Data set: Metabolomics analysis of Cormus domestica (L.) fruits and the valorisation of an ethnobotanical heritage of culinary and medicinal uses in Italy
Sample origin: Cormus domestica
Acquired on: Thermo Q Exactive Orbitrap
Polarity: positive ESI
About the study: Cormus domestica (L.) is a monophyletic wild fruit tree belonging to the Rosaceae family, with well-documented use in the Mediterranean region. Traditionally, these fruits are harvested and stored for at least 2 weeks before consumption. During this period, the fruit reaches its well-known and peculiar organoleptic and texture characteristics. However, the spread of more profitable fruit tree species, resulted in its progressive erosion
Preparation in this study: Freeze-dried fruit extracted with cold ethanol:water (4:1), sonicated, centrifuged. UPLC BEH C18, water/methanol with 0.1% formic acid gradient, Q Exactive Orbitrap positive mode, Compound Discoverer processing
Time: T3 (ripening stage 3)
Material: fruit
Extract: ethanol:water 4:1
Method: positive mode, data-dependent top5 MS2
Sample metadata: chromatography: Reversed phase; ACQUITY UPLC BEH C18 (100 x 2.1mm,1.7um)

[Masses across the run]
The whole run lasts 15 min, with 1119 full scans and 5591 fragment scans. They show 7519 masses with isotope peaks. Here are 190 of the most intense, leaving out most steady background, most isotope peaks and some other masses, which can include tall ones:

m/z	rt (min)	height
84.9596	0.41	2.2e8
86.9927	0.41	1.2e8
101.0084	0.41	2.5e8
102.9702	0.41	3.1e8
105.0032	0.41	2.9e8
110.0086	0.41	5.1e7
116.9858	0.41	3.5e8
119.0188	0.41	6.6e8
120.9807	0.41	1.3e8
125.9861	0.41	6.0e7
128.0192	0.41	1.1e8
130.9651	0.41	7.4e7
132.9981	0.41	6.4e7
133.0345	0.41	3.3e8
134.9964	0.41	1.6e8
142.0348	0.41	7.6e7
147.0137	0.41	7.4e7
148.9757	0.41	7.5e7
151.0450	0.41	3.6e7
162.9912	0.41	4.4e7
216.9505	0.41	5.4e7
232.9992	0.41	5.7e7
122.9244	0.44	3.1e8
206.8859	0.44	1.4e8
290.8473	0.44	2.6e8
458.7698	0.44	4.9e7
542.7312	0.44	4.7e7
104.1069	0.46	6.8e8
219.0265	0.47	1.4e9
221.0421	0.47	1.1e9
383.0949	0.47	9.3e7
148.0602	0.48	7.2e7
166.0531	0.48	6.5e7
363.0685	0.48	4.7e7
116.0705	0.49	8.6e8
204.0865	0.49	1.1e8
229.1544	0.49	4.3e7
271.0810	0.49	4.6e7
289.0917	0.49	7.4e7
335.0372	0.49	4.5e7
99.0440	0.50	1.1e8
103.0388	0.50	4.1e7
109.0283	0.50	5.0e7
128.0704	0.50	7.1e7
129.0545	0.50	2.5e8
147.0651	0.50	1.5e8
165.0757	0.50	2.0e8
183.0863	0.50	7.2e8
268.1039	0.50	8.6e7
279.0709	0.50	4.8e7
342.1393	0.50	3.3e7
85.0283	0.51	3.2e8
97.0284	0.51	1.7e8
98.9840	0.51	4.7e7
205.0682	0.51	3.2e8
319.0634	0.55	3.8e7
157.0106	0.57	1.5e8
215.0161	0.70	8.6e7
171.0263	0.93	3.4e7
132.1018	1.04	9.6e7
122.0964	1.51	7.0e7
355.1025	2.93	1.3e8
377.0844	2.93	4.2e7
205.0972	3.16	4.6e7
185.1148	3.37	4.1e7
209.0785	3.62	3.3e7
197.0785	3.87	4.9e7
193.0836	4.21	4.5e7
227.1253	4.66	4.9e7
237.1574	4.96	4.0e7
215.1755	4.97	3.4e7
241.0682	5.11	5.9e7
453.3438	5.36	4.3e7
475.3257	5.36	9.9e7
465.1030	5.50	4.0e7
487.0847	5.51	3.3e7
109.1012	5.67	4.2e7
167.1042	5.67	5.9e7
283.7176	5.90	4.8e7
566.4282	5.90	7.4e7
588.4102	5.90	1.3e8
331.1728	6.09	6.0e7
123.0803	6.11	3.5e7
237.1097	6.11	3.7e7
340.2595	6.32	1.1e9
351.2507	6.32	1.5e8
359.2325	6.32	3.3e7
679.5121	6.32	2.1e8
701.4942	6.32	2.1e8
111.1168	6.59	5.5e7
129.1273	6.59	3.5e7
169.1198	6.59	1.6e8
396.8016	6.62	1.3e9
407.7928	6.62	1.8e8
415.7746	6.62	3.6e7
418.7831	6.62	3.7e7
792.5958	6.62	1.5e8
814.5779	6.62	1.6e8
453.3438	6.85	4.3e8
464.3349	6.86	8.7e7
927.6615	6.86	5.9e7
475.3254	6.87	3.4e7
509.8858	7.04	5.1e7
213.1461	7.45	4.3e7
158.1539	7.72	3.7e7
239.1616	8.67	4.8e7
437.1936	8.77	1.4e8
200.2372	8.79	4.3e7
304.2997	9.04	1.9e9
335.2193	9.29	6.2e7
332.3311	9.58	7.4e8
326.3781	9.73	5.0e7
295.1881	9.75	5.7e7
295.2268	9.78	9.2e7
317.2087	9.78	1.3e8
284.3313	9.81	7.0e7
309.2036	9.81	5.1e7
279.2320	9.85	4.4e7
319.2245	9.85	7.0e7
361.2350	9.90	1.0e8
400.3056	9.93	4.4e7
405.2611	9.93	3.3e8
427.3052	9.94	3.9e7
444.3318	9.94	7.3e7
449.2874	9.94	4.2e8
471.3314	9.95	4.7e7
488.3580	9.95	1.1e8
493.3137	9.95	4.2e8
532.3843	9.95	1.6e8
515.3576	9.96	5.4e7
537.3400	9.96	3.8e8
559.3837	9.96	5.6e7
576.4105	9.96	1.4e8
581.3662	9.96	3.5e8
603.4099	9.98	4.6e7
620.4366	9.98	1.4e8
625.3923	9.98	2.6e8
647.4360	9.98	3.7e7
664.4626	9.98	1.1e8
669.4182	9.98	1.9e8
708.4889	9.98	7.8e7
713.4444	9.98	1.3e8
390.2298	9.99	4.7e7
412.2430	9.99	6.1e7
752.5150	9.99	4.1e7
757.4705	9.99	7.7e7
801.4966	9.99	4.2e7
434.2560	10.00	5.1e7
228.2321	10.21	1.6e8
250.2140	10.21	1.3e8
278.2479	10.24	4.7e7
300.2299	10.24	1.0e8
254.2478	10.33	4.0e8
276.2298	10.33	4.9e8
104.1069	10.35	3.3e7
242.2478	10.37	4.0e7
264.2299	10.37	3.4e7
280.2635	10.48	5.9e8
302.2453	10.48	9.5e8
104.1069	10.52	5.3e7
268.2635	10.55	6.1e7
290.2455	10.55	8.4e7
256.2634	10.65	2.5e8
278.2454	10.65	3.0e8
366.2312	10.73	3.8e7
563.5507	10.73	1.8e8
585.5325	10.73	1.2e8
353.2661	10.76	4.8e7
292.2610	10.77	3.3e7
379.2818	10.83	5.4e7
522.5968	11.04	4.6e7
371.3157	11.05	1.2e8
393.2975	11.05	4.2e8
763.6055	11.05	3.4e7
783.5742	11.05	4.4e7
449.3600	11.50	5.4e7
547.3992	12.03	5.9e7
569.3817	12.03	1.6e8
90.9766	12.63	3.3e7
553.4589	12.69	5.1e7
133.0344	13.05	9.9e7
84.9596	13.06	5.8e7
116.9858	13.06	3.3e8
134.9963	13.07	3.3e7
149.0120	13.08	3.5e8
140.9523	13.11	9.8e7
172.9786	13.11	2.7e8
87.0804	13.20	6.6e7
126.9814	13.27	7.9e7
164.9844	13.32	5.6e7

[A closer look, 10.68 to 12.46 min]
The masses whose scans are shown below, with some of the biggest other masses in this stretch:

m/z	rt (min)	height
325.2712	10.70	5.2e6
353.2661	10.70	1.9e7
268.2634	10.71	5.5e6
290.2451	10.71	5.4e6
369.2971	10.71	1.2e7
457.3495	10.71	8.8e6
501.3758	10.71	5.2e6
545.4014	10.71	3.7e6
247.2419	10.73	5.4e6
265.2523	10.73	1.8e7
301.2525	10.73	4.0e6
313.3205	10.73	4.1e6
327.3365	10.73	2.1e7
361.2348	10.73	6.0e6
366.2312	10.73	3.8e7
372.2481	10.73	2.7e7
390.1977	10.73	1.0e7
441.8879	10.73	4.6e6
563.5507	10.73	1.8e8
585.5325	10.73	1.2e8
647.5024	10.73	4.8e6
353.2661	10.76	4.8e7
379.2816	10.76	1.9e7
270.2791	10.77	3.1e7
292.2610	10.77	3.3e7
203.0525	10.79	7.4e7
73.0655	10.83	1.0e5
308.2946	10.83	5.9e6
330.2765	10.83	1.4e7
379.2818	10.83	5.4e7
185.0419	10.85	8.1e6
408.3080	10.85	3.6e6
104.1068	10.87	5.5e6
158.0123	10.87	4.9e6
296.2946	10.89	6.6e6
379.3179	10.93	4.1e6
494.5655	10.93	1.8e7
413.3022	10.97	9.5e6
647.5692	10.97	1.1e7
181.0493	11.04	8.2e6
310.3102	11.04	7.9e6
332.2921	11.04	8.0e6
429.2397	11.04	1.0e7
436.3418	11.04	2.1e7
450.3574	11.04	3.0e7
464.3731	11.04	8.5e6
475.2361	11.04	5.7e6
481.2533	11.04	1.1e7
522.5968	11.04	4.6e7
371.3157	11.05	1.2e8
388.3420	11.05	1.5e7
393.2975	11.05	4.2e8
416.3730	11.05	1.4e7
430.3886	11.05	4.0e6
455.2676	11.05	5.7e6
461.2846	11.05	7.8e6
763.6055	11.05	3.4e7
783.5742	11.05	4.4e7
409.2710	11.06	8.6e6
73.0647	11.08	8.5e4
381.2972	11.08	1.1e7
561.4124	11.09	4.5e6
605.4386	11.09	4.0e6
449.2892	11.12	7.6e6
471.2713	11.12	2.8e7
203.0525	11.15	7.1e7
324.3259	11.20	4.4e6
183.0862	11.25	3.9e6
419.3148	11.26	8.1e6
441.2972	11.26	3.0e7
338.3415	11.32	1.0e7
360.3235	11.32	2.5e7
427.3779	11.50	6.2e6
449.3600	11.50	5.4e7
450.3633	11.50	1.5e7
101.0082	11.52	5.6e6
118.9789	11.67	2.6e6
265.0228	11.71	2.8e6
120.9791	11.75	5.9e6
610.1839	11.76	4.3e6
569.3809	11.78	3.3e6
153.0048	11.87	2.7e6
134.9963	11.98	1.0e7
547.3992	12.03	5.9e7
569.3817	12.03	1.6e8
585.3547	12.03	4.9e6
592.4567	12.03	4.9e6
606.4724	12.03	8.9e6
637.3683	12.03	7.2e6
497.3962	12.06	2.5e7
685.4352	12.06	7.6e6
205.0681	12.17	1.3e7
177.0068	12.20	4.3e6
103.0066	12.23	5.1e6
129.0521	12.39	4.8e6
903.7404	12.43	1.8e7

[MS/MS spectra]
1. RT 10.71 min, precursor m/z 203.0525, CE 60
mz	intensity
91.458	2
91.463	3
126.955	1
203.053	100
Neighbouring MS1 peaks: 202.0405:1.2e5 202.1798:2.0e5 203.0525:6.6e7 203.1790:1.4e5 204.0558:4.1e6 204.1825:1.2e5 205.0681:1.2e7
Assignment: Best ion formula, uncertain: C6H12NaO6+. This scan alone may not settle the call.

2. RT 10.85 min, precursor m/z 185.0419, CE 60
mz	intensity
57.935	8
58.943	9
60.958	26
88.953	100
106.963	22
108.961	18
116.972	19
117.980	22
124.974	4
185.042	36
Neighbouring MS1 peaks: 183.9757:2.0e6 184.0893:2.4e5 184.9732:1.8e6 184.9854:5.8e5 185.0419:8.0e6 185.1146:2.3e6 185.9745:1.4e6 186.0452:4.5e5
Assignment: Reads as inorganic or metal-containing ion.

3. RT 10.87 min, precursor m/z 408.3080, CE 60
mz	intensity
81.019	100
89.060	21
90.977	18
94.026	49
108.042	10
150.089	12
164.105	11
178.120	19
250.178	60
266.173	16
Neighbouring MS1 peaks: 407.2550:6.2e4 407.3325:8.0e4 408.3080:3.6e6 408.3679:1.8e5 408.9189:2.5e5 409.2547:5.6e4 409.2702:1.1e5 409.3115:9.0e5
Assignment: Best ion formula, uncertain: C22H43NNaO4+.
Peaks:
  m/z 94.026 C3H5NNaO+
  m/z 108.042 C4H7NNaO+
  m/z 150.089 C7H13NNaO+
  m/z 164.105 C8H15NNaO+
  m/z 178.120 C9H17NNaO+
  m/z 250.178 C13H25NNaO2+ (C9H18O2 lost)
  m/z 266.173 C13H25NNaO3+ (C9H18O lost)

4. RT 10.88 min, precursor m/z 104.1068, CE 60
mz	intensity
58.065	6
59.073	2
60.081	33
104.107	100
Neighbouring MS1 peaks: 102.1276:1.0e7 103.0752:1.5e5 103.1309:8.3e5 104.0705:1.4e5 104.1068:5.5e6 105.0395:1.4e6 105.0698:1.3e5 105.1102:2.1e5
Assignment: [M]+ of C5H14NO; best candidate, uncertain: Choline, C[N+](C)(C)CCO.
Structure candidates for C5H14NO [M]+, most likely first:
  69% Choline, C[N+](C)(C)CCO
  31% none of these
Peaks:
  m/z 58.065 C3H8N+ (C2H6O lost)
  m/z 60.081 C3H10N+ (C2H4O lost)
  m/z 104.107 precursor

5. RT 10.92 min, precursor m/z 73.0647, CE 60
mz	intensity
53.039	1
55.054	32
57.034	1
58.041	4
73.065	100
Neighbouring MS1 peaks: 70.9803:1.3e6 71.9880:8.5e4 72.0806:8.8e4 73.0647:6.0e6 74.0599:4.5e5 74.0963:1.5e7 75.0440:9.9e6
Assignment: Ion C4H9O+, likely [M+H]+ of C4H8O; structure open.
Structure candidates for C4H8O [M+H]+, most likely first:
  33% Butanone, CCC(C)=O
  11% 2-methylpropanal, CC(C)C=O
  56% none of these
Peaks:
  m/z 55.054 C4H7+ (H2O lost)
  m/z 73.065 precursor

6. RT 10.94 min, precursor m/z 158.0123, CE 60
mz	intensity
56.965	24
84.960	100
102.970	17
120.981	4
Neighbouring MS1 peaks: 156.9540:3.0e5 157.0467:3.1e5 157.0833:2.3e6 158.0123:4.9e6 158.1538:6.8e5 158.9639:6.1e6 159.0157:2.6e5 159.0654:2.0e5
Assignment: Probably not a sample metabolite as such: calcium adduct ion, CaC4H8NO3+.

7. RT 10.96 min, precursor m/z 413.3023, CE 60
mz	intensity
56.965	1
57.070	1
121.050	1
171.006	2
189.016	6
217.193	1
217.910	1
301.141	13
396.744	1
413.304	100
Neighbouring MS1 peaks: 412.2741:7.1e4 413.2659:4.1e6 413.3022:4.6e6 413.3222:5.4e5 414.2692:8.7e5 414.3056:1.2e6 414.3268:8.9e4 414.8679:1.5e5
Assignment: By mass alone: 121.050 C4H9O4+, 57.070 C4H9+. Formula: undetermined. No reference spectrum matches.

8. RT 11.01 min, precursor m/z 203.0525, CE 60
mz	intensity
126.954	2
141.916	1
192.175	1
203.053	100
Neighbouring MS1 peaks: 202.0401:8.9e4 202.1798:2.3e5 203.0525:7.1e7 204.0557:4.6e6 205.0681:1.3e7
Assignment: Reads as inorganic or metal-containing ion. This scan alone may not settle the call.

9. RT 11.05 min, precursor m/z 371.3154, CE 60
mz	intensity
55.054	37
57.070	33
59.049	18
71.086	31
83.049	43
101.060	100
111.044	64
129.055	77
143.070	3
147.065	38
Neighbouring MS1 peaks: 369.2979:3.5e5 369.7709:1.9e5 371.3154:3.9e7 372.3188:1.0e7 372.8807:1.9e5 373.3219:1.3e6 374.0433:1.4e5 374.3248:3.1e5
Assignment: [M+H]+, C22H42O4, CCCCC(CC)COC(=O)CCCCC(=O)OCC(CC)CCCC, Di(2-ethylhexyl) adipate [level 2].
Peaks:
  m/z 55.054 C4H7+
  m/z 57.070 C4H9+
  m/z 71.086 C5H11+
  m/z 83.049 C5H7O+
  m/z 101.060 C5H9O2+
  m/z 111.044 C6H7O2+
  m/z 129.055 C6H9O3+
  m/z 147.065 C6H11O4+

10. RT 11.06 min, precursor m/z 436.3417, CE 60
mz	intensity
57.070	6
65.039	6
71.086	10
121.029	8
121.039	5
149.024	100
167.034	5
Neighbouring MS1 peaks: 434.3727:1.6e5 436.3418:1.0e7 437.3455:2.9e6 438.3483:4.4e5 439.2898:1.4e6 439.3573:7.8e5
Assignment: Likely Diisononyl phthalate, CC(C)CCCCCCOC(=O)c1ccccc1C(=O)OCCCCCCC(C)C or a close isomer (C26H42O4, [M+NH4]+).
Peaks:
  m/z 57.070 C4H9+
  m/z 65.039 C5H5+
  m/z 71.086 C5H11+
  m/z 121.029 C7H5O2+
  m/z 149.024 C8H5O3+
  m/z 167.034 C8H7O4+

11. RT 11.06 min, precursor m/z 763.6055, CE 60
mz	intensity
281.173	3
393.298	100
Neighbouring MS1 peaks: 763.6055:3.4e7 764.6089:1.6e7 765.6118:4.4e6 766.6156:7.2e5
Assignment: Appears at about the same time as scan 9, and the two masses fit one molecule, C22H42O4, as [M+H]+ there and [2M+Na]+ here. So this ion is probably C44H84NaO8+.
Peaks:
  m/z 393.298 C22H42NaO4+

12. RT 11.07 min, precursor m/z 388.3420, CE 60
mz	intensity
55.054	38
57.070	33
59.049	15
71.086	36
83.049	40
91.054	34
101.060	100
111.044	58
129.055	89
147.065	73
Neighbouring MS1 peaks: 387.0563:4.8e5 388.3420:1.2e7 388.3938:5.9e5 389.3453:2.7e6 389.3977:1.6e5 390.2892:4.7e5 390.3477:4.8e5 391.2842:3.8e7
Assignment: Comes out with scan 9, and together they fit one molecule, C22H42O4, as [M+H]+ there and [M+NH4]+ here. So this ion is probably C22H46NO4+.
Peaks:
  m/z 55.054 C4H7+
  m/z 57.070 C4H9+
  m/z 59.049 C3H7O+
  m/z 71.086 C5H11+
  m/z 83.049 C5H7O+
  m/z 91.054 C7H7+
  m/z 101.060 C5H9O2+
  m/z 111.044 C6H7O2+
  m/z 129.055 C6H9O3+
  m/z 147.065 C6H11O4+

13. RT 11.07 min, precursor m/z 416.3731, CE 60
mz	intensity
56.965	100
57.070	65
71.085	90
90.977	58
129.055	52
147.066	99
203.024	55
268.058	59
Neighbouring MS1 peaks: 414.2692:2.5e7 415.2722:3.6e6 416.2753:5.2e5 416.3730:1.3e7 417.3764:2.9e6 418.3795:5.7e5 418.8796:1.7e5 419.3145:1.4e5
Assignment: Best ion formula, uncertain: C24H50NO4+. This scan alone may not settle the call.
Structure candidates for C24H46O4 [M+NH4]+, most likely first:
  12% Dilauroyl peroxide, CCCCCCCCCCCC(=O)OOC(=O)CCCCCCCCCCC
  3% 6-octadecoxy-6-oxohexanoic acid, CCCCCCCCCCCCCCCCCCOC(=O)CCCCC(=O)O
  85% none of these
Peaks:
  m/z 57.070 C4H9+
  m/z 71.085 C5H11+
  m/z 129.055 C6H9O3+
  m/z 147.066 C6H11O4+

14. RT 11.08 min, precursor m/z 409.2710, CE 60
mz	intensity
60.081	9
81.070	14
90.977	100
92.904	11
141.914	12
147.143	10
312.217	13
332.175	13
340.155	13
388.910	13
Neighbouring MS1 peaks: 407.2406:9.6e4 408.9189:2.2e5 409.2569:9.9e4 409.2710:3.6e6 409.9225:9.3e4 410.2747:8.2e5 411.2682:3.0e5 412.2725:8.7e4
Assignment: Appears at about the same time as scan 9, and together they fit one molecule, C22H42O4, as [M+H]+ there and [M+K]+ here. So this ion is probably C22H42KO4+.

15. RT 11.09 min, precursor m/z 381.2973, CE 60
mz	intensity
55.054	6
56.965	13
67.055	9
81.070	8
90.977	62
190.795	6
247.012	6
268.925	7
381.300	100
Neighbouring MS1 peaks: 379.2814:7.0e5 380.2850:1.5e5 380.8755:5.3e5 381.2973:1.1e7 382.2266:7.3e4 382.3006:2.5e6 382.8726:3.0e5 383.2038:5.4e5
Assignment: By mass alone: 81.070 C6H9+, 67.055 C5H7+, 55.054 C4H7+. Formula: undetermined. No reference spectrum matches.

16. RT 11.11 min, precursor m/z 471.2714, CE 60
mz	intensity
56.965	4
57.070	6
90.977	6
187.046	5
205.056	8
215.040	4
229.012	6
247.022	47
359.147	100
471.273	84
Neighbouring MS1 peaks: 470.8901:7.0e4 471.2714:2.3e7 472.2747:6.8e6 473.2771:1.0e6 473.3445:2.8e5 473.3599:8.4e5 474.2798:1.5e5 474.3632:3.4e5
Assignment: Ion C26H40NaO6+, likely [M+Na]+ of C26H40O6; structure open.
Peaks:
  m/z 57.070 C4H9+
  m/z 247.022 C10H8NaO6+
  m/z 359.147 C18H24NaO6+ (C8H16 lost)
  m/z 471.273 precursor

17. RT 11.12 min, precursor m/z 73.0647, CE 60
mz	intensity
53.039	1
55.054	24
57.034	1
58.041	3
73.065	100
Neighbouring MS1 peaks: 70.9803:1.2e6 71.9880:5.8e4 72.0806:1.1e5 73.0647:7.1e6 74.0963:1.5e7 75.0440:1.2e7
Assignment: Ion C4H9O+, likely [M+H]+ of C4H8O; structure open.
Structure candidates for C4H8O [M+H]+, most likely first:
  33% Butanone, CCC(C)=O
  11% 2-methylpropanal, CC(C)C=O
  56% none of these
Peaks:
  m/z 55.054 C4H7+ (H2O lost)
  m/z 57.034 C3H5O+ (CH4 lost)
  m/z 73.065 precursor

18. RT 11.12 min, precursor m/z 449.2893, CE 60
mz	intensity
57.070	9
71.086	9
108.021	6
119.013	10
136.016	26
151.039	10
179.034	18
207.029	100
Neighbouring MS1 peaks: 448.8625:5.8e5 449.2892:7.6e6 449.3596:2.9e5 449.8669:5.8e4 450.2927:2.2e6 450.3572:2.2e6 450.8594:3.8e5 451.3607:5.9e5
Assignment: Elutes with scan 16, and together they fit one molecule, C26H40O6, as [M+Na]+ there and [M+H]+ here. That would make the ion C26H41O6+.
Structure candidates for C26H40O6 [M+H]+, most likely first:
  6% CCCCCCCCOC(=O)c1ccc(C(=O)OC)cc1C(=O)OCCCCCCCC (in silico)
  5% CCCCC(CC)COC(=O)c1ccc(C(=O)OC)cc1C(=O)OCC(CC)CCCC (in silico)
  89% none of these
Peaks:
  m/z 57.070 C4H9+
  m/z 71.086 C5H11+
  m/z 136.016 C7H4O3+•
  m/z 151.039 C8H7O3+
  m/z 179.034 C9H7O4+
  m/z 207.029 C10H7O5+

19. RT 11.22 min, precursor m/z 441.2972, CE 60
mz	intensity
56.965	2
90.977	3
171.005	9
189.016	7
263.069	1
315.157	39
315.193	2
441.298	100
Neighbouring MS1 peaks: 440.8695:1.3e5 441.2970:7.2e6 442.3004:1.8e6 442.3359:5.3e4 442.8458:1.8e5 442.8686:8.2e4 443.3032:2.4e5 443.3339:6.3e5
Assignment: [M+Na]+ of C26H42O4; a weak lead is Diisononyl phthalate, CC(C)CCCCCCOC(=O)c1ccccc1C(=O)OCCCCCCC(C)C or something close to it. Likely class: Benzene and substituted derivatives.
Peaks:
  m/z 189.016 C8H6NaO4+
  m/z 315.157 C17H24NaO4+ (C9H18 lost)
  m/z 315.193 C18H28NaO3+ (C8H14O lost)
  m/z 441.298 precursor

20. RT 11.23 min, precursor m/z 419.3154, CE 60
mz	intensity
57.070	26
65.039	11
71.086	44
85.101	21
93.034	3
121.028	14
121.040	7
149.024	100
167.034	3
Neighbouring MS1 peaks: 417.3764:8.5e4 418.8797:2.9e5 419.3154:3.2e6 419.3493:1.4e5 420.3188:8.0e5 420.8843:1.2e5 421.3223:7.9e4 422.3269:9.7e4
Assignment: Comes out with scan 19, and the two masses fit one molecule, C26H42O4, as [M+Na]+ there and [M+H]+ here. C26H42O4, seen as [M+H]+. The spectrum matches Diisononyl phthalate, CC(C)CCCCCCOC(=O)c1ccccc1C(=O)OCCCCCCC(C)C (MSI level 2). Stereochemistry is not determined.
Peaks:
  m/z 57.070 C4H9+
  m/z 71.086 C5H11+
  m/z 85.101 C6H13+
  m/z 121.028 C7H5O2+
  m/z 149.024 C8H5O3+

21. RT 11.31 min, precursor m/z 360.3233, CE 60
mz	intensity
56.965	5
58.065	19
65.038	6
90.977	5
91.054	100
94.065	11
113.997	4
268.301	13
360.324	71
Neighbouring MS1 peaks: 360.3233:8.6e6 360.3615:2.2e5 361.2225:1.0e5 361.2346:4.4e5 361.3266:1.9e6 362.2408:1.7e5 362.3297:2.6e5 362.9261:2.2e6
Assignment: Tentatively the lipid FA 22:1 amide (C22H43NO, [M+Na]+). Another ion of the same compound would help confirm this.
Peaks:
  m/z 58.065 C3H8N+
  m/z 65.038 C5H5+
  m/z 91.054 C7H7+
  m/z 94.065 C6H8N+
  m/z 268.301 C18H38N+ (C4H5NaO lost)
  m/z 360.324 precursor

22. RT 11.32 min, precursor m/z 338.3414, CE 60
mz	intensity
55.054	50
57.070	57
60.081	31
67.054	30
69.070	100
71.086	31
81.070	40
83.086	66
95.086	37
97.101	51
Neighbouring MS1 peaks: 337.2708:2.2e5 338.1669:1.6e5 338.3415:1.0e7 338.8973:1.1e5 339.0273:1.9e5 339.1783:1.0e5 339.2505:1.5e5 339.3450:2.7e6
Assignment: Appears at about the same time as scan 21, and the two masses fit one molecule, C22H43NO, as [M+Na]+ there and [M+H]+ here. The ion is then C22H44NO+.
Peaks:
  m/z 55.054 C4H7+
  m/z 57.070 C4H9+
  m/z 60.081 C3H10N+
  m/z 67.054 C5H7+
  m/z 69.070 C5H9+
  m/z 71.086 C5H11+
  m/z 81.070 C6H9+
  m/z 83.086 C6H11+
  m/z 95.086 C7H11+
  m/z 97.101 C7H13+

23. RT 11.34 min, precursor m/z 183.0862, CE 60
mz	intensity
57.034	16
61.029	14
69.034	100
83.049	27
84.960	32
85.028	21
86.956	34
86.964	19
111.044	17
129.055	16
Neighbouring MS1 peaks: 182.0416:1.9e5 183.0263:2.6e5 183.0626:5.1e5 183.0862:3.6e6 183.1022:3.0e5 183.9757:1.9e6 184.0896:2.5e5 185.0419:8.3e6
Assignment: Likely Mannitol, OCC(O)C(O)C(O)C(O)CO or a close isomer (C6H14O6, [M+H]+).
Peaks:
  m/z 57.034 C3H5O+
  m/z 61.029 C2H5O2+ (C4H10O4 lost)
  m/z 69.034 C4H5O+
  m/z 83.049 C5H7O+
  m/z 85.028 C4H5O2+
  m/z 111.044 C6H7O2+
  m/z 129.055 C6H9O3+ (3 H2O lost)

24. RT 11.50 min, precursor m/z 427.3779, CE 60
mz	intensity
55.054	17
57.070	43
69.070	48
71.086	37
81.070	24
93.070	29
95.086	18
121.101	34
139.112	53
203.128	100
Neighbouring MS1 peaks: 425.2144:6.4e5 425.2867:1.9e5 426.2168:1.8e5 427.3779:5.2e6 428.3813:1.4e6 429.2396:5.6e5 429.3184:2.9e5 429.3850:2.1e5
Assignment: Ion C26H51O4+, likely [M+H]+ of C26H50O4; structure open.
Structure candidates for C26H50O4 [M+H]+, most likely first:
  11% bis (2ethylhexyl) sebacate, CCCCC(CC)COC(=O)CCCCCCCCC(=O)OCC(CC)CCCC
  8% Dioctyl sebacate, CCCCCCCCOC(=O)CCCCCCCCC(=O)OCCCCCCCC
  81% none of these
Peaks:
  m/z 55.054 C4H7+
  m/z 57.070 C4H9+
  m/z 69.070 C5H9+
  m/z 71.086 C5H11+
  m/z 81.070 C6H9+
  m/z 93.070 C7H9+
  m/z 95.086 C7H11+
  m/z 121.101 C9H13+
  m/z 139.112 C9H15O+
  m/z 203.128 C10H19O4+

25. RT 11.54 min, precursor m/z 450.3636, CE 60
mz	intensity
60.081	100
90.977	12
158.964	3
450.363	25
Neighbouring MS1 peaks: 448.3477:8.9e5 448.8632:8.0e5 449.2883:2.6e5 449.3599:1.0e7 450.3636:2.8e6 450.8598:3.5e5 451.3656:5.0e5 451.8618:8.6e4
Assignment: Best ion formula, uncertain: C26H50NaO4+. What was isolated is the M+1 isotope of that ion.

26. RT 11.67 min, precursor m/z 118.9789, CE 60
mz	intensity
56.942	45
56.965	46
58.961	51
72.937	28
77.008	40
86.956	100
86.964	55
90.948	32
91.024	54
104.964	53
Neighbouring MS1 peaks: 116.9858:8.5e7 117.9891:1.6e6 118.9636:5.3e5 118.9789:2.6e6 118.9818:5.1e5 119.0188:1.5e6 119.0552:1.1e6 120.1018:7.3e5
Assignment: Reads as inorganic or metal-containing ion. The spectrum may be mixed.

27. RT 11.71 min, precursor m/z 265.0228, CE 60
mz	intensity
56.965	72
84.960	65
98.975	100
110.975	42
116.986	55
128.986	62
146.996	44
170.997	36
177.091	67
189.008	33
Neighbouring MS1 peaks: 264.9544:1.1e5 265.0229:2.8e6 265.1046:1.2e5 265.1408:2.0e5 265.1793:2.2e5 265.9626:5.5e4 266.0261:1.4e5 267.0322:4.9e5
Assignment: Probably not a sample metabolite as such: calcium adduct ion, CaC7H13O8+.

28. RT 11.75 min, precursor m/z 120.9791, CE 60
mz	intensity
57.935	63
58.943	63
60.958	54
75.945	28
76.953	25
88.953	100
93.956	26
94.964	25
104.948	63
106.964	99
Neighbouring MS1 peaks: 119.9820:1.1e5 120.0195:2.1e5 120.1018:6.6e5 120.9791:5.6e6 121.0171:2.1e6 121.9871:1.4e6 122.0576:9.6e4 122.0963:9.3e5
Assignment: Reads as inorganic or metal-containing ion.

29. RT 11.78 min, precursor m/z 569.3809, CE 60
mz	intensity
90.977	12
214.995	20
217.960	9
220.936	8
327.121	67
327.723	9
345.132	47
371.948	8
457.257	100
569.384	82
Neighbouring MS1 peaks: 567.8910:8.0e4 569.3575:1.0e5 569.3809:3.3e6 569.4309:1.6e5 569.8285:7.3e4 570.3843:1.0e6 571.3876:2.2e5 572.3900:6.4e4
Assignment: Likely Tris(2-ethylhexyl)trimellitate, CCCCC(CC)COC(=O)c1ccc(C(=O)OCC(CC)CCCC)c(C(=O)OCC(CC)CCCC)c1 or a close isomer (C33H54O6, [M+Na]+). Likely class: Benzene and substituted derivatives.
Structure candidates for C33H54O6 [M+Na]+, most likely first:
  12% Tris(2-ethylhexyl)trimellitate, CCCCC(CC)COC(=O)c1ccc(C(=O)OCC(CC)CCCC)c(C(=O)OCC(CC)CCCC)c1
  10% tris(2-ethylhexyl) benzene-1,2,3-tricarboxylate, CCCCC(CC)COC(=O)c1cccc(C(=O)OCC(CC)CCCC)c1C(=O)OCC(CC)CCCC
  5% tris(6-methylheptyl) benzene-1,2,3-tricarboxylate, CC(C)CCCCCOC(=O)c1cccc(C(=O)OCCCCCC(C)C)c1C(=O)OCCCCCC(C)C
  4% trioctyl benzene-1,2,4-tricarboxylate, CCCCCCCCOC(=O)c1ccc(C(=O)OCCCCCCCC)c(C(=O)OCCCCCCCC)c1
  69% none of these
Peaks:
  m/z 327.121 C17H20NaO5+
  m/z 345.132 C17H22NaO6+
  m/z 457.257 C25H38NaO6+ (C8H16 lost)
  m/z 569.384 precursor

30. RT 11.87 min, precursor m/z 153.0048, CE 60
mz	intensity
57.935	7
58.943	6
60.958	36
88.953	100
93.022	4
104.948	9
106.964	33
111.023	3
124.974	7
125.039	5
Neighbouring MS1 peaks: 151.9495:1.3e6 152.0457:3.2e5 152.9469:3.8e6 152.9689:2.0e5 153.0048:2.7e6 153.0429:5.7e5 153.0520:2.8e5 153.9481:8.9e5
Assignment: Reads as inorganic or metal-containing ion. The spectrum may be mixed.

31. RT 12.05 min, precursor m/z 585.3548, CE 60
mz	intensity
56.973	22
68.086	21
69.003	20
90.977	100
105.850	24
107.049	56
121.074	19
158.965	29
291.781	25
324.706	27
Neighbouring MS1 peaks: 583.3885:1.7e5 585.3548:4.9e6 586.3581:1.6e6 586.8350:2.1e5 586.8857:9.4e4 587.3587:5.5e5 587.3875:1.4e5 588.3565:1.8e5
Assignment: Ion formula C33H54KO6+; adduct and structure open. Another ion of the same compound would help confirm this. Much of the strong signal is not assigned to this ion.

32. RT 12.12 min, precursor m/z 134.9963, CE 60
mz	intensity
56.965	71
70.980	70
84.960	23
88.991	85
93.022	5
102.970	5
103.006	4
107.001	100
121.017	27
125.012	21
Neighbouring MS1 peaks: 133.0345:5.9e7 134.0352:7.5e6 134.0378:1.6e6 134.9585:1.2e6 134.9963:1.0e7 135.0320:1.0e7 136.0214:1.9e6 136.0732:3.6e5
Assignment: Probably not a sample metabolite as such: calcium adduct ion, CaC2H7O4+. The spectrum may be mixed.

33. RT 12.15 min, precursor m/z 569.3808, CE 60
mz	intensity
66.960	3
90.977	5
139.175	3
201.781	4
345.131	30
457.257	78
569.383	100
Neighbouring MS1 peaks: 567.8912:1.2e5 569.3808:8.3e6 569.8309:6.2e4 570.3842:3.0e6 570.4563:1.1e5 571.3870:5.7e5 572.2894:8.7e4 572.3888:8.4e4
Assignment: Comes out with scan 31, and together they fit one molecule, C33H54O6, as [M+K]+ there and [M+Na]+ here. That would make the ion C33H54NaO6+.
Structure candidates for C33H54O6 [M+Na]+, most likely first:
  12% trioctyl benzene-1,2,4-tricarboxylate, CCCCCCCCOC(=O)c1ccc(C(=O)OCCCCCCCC)c(C(=O)OCCCCCCCC)c1
  11% Tris(2-ethylhexyl)trimellitate, CCCCC(CC)COC(=O)c1ccc(C(=O)OCC(CC)CCCC)c(C(=O)OCC(CC)CCCC)c1
  7% trioctan-2-yl benzene-1,2,4-tricarboxylate, CCCCCCC(C)OC(=O)c1ccc(C(=O)OC(C)CCCCCC)c(C(=O)OC(C)CCCCCC)c1
  5% tris(6-methylheptyl) benzene-1,2,4-tricarboxylate, CC(C)CCCCCOC(=O)c1ccc(C(=O)OCCCCCC(C)C)c(C(=O)OCCCCCC(C)C)c1
  65% none of these
Peaks:
  m/z 345.131 C17H22NaO6+
  m/z 457.257 C25H38NaO6+ (C8H16 lost)
  m/z 569.383 precursor

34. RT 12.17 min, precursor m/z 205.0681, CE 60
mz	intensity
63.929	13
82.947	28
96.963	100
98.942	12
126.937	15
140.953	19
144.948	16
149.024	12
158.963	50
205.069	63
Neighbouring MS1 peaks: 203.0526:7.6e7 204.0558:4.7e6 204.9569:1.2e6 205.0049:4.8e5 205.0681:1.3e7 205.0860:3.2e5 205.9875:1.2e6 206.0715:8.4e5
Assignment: Ion formula C6H14NaO6+; adduct and structure open. Another ion of the same compound would help confirm this. Much of the strong signal is not assigned to this ion.

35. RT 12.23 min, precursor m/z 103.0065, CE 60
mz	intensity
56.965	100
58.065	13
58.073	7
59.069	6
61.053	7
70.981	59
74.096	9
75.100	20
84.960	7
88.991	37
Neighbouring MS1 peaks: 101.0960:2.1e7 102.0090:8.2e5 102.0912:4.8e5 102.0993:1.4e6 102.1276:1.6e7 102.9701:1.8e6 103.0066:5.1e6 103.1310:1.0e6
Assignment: Probably not a sample metabolite as such: calcium adduct ion, CaC2H7O2+.

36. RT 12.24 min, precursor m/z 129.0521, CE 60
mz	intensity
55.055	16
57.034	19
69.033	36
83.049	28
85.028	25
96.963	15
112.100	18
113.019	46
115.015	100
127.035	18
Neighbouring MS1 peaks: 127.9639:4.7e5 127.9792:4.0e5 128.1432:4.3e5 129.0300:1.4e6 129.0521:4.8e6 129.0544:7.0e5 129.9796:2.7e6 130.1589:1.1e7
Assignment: Best ion formula, uncertain: C4H10NaO3+. Much of the strong signal is not assigned to this ion.

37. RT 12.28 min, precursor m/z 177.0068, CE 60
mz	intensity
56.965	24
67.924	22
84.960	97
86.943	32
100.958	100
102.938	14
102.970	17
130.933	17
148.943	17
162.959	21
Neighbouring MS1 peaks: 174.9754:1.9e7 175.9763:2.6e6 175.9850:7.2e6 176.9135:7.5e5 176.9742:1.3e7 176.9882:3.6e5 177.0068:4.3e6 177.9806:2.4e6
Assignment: Reads as inorganic or metal-containing ion. The spectrum may be mixed.

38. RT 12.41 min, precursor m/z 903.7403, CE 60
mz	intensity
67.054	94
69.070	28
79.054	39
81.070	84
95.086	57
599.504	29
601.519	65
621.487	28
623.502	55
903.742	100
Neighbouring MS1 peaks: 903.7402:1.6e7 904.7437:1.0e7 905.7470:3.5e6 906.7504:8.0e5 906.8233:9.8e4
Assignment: Ion C57H100NaO6+, likely [M+Na]+ of C57H100O6; structure open.
Peaks:
  m/z 67.054 C5H7+
  m/z 69.070 C5H9+
  m/z 79.054 C6H7+
  m/z 81.070 C6H9+
  m/z 95.086 C7H11+
  m/z 599.504 C39H67O4+
  m/z 601.519 C39H69O4+
  m/z 623.502 C39H68NaO4+
  m/z 903.742 precursor

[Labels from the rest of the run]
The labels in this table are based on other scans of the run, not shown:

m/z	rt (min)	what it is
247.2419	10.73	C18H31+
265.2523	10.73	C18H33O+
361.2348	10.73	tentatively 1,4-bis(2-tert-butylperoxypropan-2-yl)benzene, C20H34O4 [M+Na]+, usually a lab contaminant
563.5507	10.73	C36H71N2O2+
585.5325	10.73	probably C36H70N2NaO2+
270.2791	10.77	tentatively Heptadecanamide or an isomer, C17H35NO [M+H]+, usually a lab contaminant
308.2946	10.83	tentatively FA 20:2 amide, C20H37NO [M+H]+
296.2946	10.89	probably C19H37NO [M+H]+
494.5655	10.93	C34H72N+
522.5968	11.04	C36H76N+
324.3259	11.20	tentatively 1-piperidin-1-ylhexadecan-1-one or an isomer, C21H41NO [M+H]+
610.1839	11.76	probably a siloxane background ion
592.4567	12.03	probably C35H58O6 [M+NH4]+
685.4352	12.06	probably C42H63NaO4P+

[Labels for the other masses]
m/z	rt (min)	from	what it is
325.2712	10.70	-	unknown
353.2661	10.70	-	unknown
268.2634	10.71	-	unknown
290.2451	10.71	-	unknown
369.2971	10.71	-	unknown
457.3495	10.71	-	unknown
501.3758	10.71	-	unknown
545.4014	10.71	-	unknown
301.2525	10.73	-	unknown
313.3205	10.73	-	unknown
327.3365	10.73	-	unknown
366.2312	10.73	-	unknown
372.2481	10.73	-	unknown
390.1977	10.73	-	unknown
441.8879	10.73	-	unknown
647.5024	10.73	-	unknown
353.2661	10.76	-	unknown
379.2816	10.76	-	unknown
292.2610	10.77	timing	probably [M+Na]+ of the molecule that gives 270.2791 (tentatively Heptadecanamide or an isomer), usually a lab contaminant
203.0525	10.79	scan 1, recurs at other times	tentatively C6H12NaO6+ (perhaps background, or a peak's tail)
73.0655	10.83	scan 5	probably C4H8O [M+H]+
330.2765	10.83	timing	probably [M+Na]+ of the molecule that gives 308.2946 (tentatively FA 20:2 amide)
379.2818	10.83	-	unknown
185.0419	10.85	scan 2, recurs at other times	probably an inorganic or metal-containing ion (perhaps background, or a peak's tail)
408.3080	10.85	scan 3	tentatively C22H43NNaO4+
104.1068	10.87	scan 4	tentatively Choline, C5H14NO [M]+
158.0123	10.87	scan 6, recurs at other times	probably a calcium adduct ion (perhaps background, or a peak's tail)
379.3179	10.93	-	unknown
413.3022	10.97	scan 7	unknown
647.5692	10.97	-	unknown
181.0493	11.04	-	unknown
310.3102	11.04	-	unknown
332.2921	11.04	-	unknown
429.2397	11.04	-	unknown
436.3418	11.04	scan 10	likely Diisononyl phthalate or an isomer, C26H42O4 [M+NH4]+, usually a lab contaminant
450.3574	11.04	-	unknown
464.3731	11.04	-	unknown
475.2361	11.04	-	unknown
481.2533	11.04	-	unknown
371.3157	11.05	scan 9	putatively Di(2-ethylhexyl) adipate, C22H42O4 [M+H]+, usually a lab contaminant
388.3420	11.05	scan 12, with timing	probably [M+NH4]+ of the molecule that gives 371.3157 (putatively Di(2-ethylhexyl) adipate), usually a lab contaminant
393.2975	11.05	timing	probably [M+Na]+ of the molecule that gives 371.3157 (putatively Di(2-ethylhexyl) adipate), usually a lab contaminant
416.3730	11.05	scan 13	tentatively C24H50NO4+
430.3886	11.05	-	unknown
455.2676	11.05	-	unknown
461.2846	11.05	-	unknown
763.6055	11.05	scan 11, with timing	probably [2M+Na]+ of the molecule that gives 371.3157 (putatively Di(2-ethylhexyl) adipate), usually a lab contaminant
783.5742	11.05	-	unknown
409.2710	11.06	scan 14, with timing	probably [M+K]+ of the molecule that gives 371.3157 (putatively Di(2-ethylhexyl) adipate), usually a lab contaminant
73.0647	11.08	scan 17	probably C4H8O [M+H]+
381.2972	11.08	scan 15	unknown
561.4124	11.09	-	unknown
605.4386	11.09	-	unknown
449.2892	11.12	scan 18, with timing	probably [M+H]+ of the molecule that gives 471.2713 (C26H40O6)
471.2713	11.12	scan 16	probably C26H40O6 [M+Na]+
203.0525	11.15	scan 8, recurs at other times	probably an inorganic or metal-containing ion (perhaps background, or a peak's tail)
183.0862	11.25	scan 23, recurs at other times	likely Mannitol or an isomer, C6H14O6 [M+H]+ (perhaps background, or a peak's tail)
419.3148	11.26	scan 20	putatively Diisononyl phthalate or an isomer, C26H42O4 [M+H]+, usually a lab contaminant
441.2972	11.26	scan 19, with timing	probably [M+Na]+ of the molecule that gives 419.3148 (putatively Diisononyl phthalate or an isomer), usually a lab contaminant
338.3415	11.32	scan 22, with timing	probably [M+H]+ of the molecule that gives 360.3235 (tentatively FA 22:1 amide), usually a lab contaminant
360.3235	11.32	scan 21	tentatively FA 22:1 amide, C22H43NO [M+Na]+, usually a lab contaminant
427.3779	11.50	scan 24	probably C26H50O4 [M+H]+
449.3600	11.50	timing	probably [M+Na]+ of the molecule that gives 427.3779 (C26H50O4)
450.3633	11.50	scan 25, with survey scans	probably an isotope peak of 449.3600
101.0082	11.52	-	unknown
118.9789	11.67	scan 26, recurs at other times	probably an inorganic or metal-containing ion (perhaps background, or a peak's tail)
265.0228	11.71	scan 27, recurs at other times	probably a calcium adduct ion (perhaps background, or a peak's tail)
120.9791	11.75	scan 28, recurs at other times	probably an inorganic or metal-containing ion (perhaps background, or a peak's tail)
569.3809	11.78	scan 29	likely Tris(2-ethylhexyl)trimellitate or an isomer, C33H54O6 [M+Na]+, usually a lab contaminant
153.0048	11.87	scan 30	probably an inorganic or metal-containing ion
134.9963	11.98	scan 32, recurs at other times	probably a calcium adduct ion (perhaps background, or a peak's tail)
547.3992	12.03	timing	probably [M+H]+ of the molecule that gives 569.3817 (C33H54O6)
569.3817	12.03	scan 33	probably C33H54O6 [M+Na]+
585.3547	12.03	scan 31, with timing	probably [M+K]+ of the molecule that gives 569.3817 (C33H54O6)
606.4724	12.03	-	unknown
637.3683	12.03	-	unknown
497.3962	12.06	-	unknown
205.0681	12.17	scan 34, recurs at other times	probably C6H14NaO6+ (the spectrum may be mixed) (perhaps background, or a peak's tail)
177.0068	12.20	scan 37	probably an inorganic or metal-containing ion
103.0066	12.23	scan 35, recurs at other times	probably a calcium adduct ion (perhaps background, or a peak's tail)
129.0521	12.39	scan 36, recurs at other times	tentatively C4H10NaO3+ (the spectrum may be mixed) (perhaps background, or a peak's tail)
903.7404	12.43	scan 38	probably C57H100O6 [M+Na]+

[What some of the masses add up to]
- At 10.77 min, 2 masses probably come from one molecule, tentatively Heptadecanamide or an isomer (C17H35NO), usually a lab contaminant: 270.2791 [M+H]+ and 292.2610 [M+Na]+.
- At 10.83 min, 2 masses probably come from one molecule, tentatively FA 20:2 amide (C20H37NO): 308.2946 [M+H]+ and 330.2765 [M+Na]+.
- At 11.05 min, 5 masses probably come from one molecule, putatively Di(2-ethylhexyl) adipate (C22H42O4), usually a lab contaminant: 371.3157 [M+H]+, 393.2975 [M+Na]+, 388.3420 [M+NH4]+, 409.2710 [M+K]+ and 763.6055 [2M+Na]+.
- At 11.12 min, 2 masses probably come from one molecule, C26H40O6: 471.2713 [M+Na]+ and 449.2892 [M+H]+.
- At 11.26 min, 2 masses probably come from one molecule, putatively Diisononyl phthalate or an isomer (C26H42O4), usually a lab contaminant: 419.3148 [M+H]+ and 441.2972 [M+Na]+.
- At 11.32 min, 2 masses probably come from one molecule, tentatively FA 22:1 amide (C22H43NO), usually a lab contaminant: 360.3235 [M+Na]+ and 338.3415 [M+H]+.
- At 11.50 min, 2 masses probably come from one molecule, C26H50O4: 427.3779 [M+H]+ and 449.3600 [M+Na]+.
- At 12.03 min, 3 masses probably come from one molecule, C33H54O6: 569.3817 [M+Na]+, 547.3992 [M+H]+ and 585.3547 [M+K]+.